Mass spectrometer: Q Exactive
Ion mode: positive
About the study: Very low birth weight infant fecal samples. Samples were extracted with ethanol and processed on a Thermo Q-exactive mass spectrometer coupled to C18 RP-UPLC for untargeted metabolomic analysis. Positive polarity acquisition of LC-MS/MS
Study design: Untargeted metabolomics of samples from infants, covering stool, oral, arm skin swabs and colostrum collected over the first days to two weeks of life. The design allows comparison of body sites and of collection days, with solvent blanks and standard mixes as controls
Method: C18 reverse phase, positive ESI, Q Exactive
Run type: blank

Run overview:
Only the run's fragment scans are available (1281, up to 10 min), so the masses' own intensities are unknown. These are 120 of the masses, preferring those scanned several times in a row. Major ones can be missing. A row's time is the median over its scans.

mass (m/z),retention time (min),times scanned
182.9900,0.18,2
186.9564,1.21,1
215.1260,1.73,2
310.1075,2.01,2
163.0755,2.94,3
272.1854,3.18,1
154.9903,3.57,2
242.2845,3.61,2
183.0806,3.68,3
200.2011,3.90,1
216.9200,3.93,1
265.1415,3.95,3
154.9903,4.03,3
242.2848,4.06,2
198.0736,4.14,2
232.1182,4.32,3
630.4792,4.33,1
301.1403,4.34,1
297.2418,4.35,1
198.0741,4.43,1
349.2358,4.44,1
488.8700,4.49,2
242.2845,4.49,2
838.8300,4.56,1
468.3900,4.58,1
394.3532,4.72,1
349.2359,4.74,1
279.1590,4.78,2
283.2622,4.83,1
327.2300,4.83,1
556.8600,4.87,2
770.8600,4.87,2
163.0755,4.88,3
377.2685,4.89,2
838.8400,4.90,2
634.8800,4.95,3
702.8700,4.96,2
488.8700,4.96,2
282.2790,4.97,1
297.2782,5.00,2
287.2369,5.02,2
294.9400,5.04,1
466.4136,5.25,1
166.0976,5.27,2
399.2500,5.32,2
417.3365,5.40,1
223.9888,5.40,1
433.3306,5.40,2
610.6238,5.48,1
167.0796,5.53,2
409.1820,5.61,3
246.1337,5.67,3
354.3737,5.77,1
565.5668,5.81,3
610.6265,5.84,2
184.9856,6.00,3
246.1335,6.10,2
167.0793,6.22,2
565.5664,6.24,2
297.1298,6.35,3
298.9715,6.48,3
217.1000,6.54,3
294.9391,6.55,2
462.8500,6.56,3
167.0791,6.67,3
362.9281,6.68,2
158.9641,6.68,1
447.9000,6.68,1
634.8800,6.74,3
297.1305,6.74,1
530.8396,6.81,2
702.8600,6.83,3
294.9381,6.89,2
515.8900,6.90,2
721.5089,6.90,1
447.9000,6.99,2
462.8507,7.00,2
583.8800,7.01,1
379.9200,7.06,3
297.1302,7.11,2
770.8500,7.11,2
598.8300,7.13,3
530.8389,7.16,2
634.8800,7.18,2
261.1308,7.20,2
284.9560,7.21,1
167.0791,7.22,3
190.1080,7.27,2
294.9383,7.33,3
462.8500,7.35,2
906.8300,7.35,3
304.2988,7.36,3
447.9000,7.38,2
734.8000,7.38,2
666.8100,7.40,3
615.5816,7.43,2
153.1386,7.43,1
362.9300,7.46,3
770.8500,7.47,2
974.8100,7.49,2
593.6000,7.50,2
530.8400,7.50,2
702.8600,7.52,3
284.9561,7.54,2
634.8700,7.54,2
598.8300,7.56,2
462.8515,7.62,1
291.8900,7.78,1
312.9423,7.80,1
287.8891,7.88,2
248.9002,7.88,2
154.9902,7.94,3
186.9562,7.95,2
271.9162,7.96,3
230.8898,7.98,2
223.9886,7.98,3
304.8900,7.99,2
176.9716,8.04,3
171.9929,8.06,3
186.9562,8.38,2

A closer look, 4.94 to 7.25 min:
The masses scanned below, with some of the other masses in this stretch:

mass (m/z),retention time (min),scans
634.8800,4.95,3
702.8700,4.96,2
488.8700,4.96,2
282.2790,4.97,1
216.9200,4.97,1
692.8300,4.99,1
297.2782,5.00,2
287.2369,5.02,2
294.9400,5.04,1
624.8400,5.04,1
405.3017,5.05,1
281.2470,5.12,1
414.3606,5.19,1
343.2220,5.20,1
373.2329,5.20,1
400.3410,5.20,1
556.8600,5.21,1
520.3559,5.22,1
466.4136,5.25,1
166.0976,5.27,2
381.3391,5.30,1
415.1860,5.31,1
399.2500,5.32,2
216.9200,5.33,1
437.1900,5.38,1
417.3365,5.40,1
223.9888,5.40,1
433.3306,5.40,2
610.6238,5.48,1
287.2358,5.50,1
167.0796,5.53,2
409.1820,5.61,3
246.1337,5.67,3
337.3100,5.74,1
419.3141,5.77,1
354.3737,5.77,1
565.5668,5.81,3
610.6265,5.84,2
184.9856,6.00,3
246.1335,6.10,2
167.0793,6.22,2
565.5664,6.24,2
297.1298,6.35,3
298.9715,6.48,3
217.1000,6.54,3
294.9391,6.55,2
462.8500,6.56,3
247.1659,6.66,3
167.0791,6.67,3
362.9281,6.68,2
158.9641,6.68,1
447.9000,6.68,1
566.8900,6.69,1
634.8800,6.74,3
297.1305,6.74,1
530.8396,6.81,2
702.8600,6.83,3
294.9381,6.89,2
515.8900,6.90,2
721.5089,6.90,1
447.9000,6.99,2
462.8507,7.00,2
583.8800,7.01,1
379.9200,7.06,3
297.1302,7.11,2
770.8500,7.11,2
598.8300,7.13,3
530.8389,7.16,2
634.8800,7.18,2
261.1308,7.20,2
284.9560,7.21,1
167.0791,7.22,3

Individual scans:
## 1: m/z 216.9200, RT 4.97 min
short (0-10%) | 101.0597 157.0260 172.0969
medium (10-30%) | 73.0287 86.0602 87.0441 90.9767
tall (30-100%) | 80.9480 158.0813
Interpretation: No annotation.

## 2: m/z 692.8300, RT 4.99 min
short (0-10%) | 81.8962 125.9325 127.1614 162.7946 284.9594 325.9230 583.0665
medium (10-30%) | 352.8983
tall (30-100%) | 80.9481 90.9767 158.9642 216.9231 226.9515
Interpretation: Likely inorganic or metal-containing ion.

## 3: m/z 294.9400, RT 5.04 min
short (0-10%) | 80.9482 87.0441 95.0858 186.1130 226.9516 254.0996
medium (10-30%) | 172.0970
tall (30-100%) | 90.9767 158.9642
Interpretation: Likely salt cluster ion.

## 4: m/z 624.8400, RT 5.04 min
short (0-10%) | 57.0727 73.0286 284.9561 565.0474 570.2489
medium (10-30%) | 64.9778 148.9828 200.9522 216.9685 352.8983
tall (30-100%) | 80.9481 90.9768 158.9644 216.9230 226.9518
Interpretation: Likely inorganic or metal-containing ion.

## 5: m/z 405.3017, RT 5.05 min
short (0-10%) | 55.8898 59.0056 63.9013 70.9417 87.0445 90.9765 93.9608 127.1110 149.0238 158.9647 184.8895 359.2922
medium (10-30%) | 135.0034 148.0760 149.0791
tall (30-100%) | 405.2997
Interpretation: Ion formula probably C25H41O4+. A better scan would help confirm this.

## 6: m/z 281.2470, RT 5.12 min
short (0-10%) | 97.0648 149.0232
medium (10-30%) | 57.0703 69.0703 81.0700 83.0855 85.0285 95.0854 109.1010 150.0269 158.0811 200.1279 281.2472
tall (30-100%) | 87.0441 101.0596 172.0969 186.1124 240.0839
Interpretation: Composition C18H33O2+; not identified further. A better scan would help confirm this.

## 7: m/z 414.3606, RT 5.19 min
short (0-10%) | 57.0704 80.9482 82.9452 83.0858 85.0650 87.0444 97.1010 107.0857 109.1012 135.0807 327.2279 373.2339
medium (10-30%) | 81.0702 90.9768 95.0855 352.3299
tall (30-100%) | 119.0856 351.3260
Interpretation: Tentative formulas, best first: C24H48NO4+ 0.15. Fragments with one fitting formula: 119.0856 C9H11+, 109.1012 C8H13+, 97.1010 C7H13+, 95.0855 C7H11+, 87.0444 C4H7O2+, 83.0858 C6H11+, 81.0702 C6H9+, 57.0704 C4H9+.

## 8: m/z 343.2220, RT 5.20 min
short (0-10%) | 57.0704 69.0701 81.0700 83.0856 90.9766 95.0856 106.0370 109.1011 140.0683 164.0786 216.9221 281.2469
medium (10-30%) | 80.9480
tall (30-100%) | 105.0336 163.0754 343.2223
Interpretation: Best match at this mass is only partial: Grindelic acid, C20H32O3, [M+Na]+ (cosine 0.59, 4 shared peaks). Tentative formulas, best first: C17H31N2O5+ 0.09. Fragments with one fitting formula: 95.0856 C7H11+.

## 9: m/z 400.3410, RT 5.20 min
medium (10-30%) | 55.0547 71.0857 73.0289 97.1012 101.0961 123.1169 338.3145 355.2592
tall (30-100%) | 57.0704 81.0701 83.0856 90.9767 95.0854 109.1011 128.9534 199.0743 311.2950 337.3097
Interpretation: Fragments with one fitting formula: 123.1169 C9H15+, 109.1011 C8H13+, 97.1012 C7H13+, 95.0854 C7H11+, 83.0856 C6H11+, 81.0701 C6H9+, 73.0289 C3H5O2+, 71.0857 C5H11+, 57.0704 C4H9+, 55.0547 C4H7+.

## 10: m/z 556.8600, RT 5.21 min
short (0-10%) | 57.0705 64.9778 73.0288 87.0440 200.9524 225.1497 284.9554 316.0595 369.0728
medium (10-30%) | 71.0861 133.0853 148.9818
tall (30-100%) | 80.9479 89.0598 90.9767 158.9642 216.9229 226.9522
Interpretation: Likely inorganic or metal-containing ion.

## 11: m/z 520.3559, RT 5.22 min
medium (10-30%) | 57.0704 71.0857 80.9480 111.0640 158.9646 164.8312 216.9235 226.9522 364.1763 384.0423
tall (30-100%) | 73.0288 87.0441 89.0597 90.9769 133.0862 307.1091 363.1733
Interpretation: Fragments with one fitting formula: 89.0597 C4H9O2+, 87.0441 C4H7O2+, 73.0288 C3H5O2+, 71.0857 C5H11+, 57.0704 C4H9+.

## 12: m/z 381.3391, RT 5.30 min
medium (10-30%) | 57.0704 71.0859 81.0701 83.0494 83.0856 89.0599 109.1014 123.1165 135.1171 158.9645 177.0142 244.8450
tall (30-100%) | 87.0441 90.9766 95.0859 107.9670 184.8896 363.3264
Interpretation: Fragments with one fitting formula: 135.1171 C10H15+, 123.1165 C9H15+, 109.1014 C8H13+, 95.0859 C7H11+, 89.0599 C4H9O2+, 87.0441 C4H7O2+, 83.0856 C6H11+, 81.0701 C6H9+, 71.0859 C5H11+, 57.0704 C4H9+.

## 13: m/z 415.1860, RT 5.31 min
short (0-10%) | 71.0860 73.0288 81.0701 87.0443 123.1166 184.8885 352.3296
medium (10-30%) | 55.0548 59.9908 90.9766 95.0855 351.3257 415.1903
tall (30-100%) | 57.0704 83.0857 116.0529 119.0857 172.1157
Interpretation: Fragments with one fitting formula: 123.1166 C9H15+, 119.0857 C9H11+, 95.0855 C7H11+, 87.0443 C4H7O2+, 83.0857 C6H11+, 81.0701 C6H9+, 73.0288 C3H5O2+, 71.0860 C5H11+, 57.0704 C4H9+, 55.0548 C4H7+.

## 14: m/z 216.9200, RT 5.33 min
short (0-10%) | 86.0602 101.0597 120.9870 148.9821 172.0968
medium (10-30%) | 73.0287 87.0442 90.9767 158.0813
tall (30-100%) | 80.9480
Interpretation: Not annotated.

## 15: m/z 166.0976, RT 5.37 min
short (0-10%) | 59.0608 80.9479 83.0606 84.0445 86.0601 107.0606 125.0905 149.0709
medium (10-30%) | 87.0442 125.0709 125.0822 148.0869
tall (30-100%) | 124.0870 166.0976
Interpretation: Likely formula C8H11N3O ([M+H]+, ion C8H12N3O+).
Annotated peaks:
- 83.0606: C4H7N2+ (C4H5NO lost)
- 107.0606: C6H7N2+ (C2H5NO lost)
- 124.0870: C6H10N3+ (C2H2O lost)
- 125.0709: C6H9N2O+ (C2H3N lost)
- 148.0869: C8H10N3+ (H2O lost)
- 166.0976: precursor
Structure candidates for C8H11N3O [M+H]+, most likely first:
- N-(2,5-dimethylpyrimidin-4-yl)acetamide, CC(=O)Nc1nc(C)ncc1C (in silico): 0.09
- CC(=O)Nc1cnc(C)nc1C (in silico): 0.04
- CC(=O)Nc1nc(C)cnc1C (in silico): 0.04
- not listed: 0.83

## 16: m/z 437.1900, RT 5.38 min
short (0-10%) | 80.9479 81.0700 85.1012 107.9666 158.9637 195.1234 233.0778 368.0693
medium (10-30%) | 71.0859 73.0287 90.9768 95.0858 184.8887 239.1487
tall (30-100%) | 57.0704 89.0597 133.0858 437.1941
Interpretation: Fragments with one fitting formula: 95.0858 C7H11+, 89.0597 C4H9O2+, 85.1012 C6H13+, 81.0700 C6H9+, 73.0287 C3H5O2+, 71.0859 C5H11+, 57.0704 C4H9+.

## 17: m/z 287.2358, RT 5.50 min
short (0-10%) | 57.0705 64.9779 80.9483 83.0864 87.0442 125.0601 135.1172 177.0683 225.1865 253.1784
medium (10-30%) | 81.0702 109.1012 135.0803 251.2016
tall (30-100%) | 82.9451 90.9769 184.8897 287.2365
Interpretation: Likely formula C20H30O ([M+H]+, ion C20H31O+).

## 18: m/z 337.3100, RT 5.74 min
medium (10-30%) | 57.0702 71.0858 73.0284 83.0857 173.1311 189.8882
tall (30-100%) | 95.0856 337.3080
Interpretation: Ion formula probably C22H41O2+.
Annotated peaks:
- 57.0702: C4H9+
- 71.0858: C5H11+
- 73.0284: C3H5O2+
- 83.0857: C6H11+
- 95.0856: C7H11+
- 337.3080: precursor

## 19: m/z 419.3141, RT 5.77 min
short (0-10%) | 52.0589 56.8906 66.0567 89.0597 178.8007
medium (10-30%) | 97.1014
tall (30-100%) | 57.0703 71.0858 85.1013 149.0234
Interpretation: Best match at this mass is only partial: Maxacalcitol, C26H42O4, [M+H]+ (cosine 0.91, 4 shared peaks). Tentative formulas, best first: C26H43O4+ 0.54. Assuming C26H43O4+: fragment formulas: 149.0234 C8H5O3+, 97.1014 C7H13+, 85.1013 C6H13+, 71.0858 C5H11+, 57.0703 C4H9+.

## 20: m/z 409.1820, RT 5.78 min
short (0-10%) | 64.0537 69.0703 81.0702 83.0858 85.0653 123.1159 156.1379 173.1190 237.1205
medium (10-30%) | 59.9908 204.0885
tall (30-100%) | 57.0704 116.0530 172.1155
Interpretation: Fragments with one fitting formula: 85.0653 C5H9O+, 83.0858 C6H11+, 81.0702 C6H9+, 69.0703 C5H9+, 57.0704 C4H9+.

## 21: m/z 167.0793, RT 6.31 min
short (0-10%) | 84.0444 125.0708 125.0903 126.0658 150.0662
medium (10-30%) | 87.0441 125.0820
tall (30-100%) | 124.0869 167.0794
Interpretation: Fragments with one fitting formula: 87.0441 C4H7O2+, 84.0444 C4H6NO+.

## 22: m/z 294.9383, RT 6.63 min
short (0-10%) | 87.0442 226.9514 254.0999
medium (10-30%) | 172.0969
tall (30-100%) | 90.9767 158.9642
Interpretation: Likely salt cluster ion.

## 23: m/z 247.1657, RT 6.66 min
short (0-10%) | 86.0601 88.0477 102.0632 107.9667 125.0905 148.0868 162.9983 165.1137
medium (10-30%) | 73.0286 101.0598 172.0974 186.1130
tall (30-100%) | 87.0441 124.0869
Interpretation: Ion formula probably C12H19N6+. The call may need more than this one scan. Some main peaks are unassigned, so the spectrum may be mixed.

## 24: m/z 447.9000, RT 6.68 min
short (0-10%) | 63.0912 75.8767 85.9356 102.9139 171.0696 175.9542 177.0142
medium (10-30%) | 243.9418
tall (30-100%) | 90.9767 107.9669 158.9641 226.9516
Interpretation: Likely inorganic or metal-containing ion.

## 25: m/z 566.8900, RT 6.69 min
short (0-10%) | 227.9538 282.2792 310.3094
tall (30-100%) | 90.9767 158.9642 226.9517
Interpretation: Likely salt cluster ion.

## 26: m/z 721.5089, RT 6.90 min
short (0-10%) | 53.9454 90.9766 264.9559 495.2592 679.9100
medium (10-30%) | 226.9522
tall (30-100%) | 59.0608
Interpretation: Ion formula probably C44H70N2O4P+. This ion alone may not settle the call.
Annotated peaks:
- 59.0608: C2H7N2+

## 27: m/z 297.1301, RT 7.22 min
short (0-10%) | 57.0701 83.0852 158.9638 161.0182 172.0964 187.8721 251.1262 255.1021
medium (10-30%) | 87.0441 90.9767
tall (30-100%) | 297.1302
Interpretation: Neutral losses: CH2O2 to 251.1262. Fragments with one fitting formula: 87.0441 C4H7O2+, 83.0852 C6H11+, 57.0701 C4H9+.

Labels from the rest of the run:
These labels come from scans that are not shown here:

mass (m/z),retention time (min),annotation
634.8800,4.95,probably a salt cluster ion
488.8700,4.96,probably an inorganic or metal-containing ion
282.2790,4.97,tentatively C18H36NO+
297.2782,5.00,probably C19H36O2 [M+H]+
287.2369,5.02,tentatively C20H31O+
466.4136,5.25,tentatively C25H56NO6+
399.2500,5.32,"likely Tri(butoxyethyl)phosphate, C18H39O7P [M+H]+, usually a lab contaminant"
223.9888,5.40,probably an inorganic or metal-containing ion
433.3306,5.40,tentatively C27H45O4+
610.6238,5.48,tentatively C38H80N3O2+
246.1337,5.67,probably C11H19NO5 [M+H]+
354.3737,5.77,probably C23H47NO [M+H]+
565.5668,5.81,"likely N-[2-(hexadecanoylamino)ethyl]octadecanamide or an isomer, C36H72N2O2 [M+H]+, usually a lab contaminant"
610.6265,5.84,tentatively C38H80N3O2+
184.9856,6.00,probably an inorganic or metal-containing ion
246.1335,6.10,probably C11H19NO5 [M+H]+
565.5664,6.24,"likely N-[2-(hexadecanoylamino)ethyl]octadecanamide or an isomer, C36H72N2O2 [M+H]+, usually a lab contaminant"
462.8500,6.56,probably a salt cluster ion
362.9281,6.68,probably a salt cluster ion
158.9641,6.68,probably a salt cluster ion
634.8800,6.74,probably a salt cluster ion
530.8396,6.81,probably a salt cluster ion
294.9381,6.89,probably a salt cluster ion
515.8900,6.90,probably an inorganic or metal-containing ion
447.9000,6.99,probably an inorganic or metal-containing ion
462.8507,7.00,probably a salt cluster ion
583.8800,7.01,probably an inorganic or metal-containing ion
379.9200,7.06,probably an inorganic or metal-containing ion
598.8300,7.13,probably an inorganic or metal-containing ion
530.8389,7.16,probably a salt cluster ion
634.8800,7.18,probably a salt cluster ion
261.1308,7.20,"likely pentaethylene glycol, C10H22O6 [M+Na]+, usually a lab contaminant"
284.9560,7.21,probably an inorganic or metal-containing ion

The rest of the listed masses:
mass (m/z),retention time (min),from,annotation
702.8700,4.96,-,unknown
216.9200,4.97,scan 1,unknown
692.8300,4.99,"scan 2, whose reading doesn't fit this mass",unknown
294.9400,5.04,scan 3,probably a salt cluster ion
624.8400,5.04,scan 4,probably an inorganic or metal-containing ion
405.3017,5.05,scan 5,tentatively C25H41O4+
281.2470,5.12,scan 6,probably C18H33O2+
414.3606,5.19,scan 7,unknown
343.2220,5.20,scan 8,unknown
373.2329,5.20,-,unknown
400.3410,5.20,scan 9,unknown
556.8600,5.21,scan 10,probably an inorganic or metal-containing ion
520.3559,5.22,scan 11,unknown
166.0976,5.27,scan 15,probably C8H11N3O [M+H]+
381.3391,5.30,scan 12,unknown
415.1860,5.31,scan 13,unknown
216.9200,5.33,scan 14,unknown
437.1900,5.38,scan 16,unknown
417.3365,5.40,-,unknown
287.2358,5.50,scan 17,probably C20H30O [M+H]+
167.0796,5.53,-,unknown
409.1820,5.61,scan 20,unknown
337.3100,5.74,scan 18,tentatively C22H41O2+
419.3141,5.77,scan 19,unknown
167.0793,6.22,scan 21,unknown
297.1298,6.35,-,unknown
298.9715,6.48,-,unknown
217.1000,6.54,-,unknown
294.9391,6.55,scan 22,probably a salt cluster ion
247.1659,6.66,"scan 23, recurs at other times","tentatively C12H19N6+ (the spectrum may be mixed) (perhaps background, or a peak's tail)"
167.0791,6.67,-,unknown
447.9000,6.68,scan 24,probably an inorganic or metal-containing ion
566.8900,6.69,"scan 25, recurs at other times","probably a salt cluster ion (perhaps background, or a peak's tail)"
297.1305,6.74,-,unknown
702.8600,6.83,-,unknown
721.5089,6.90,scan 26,tentatively C44H70N2O4P+
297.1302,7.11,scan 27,unknown
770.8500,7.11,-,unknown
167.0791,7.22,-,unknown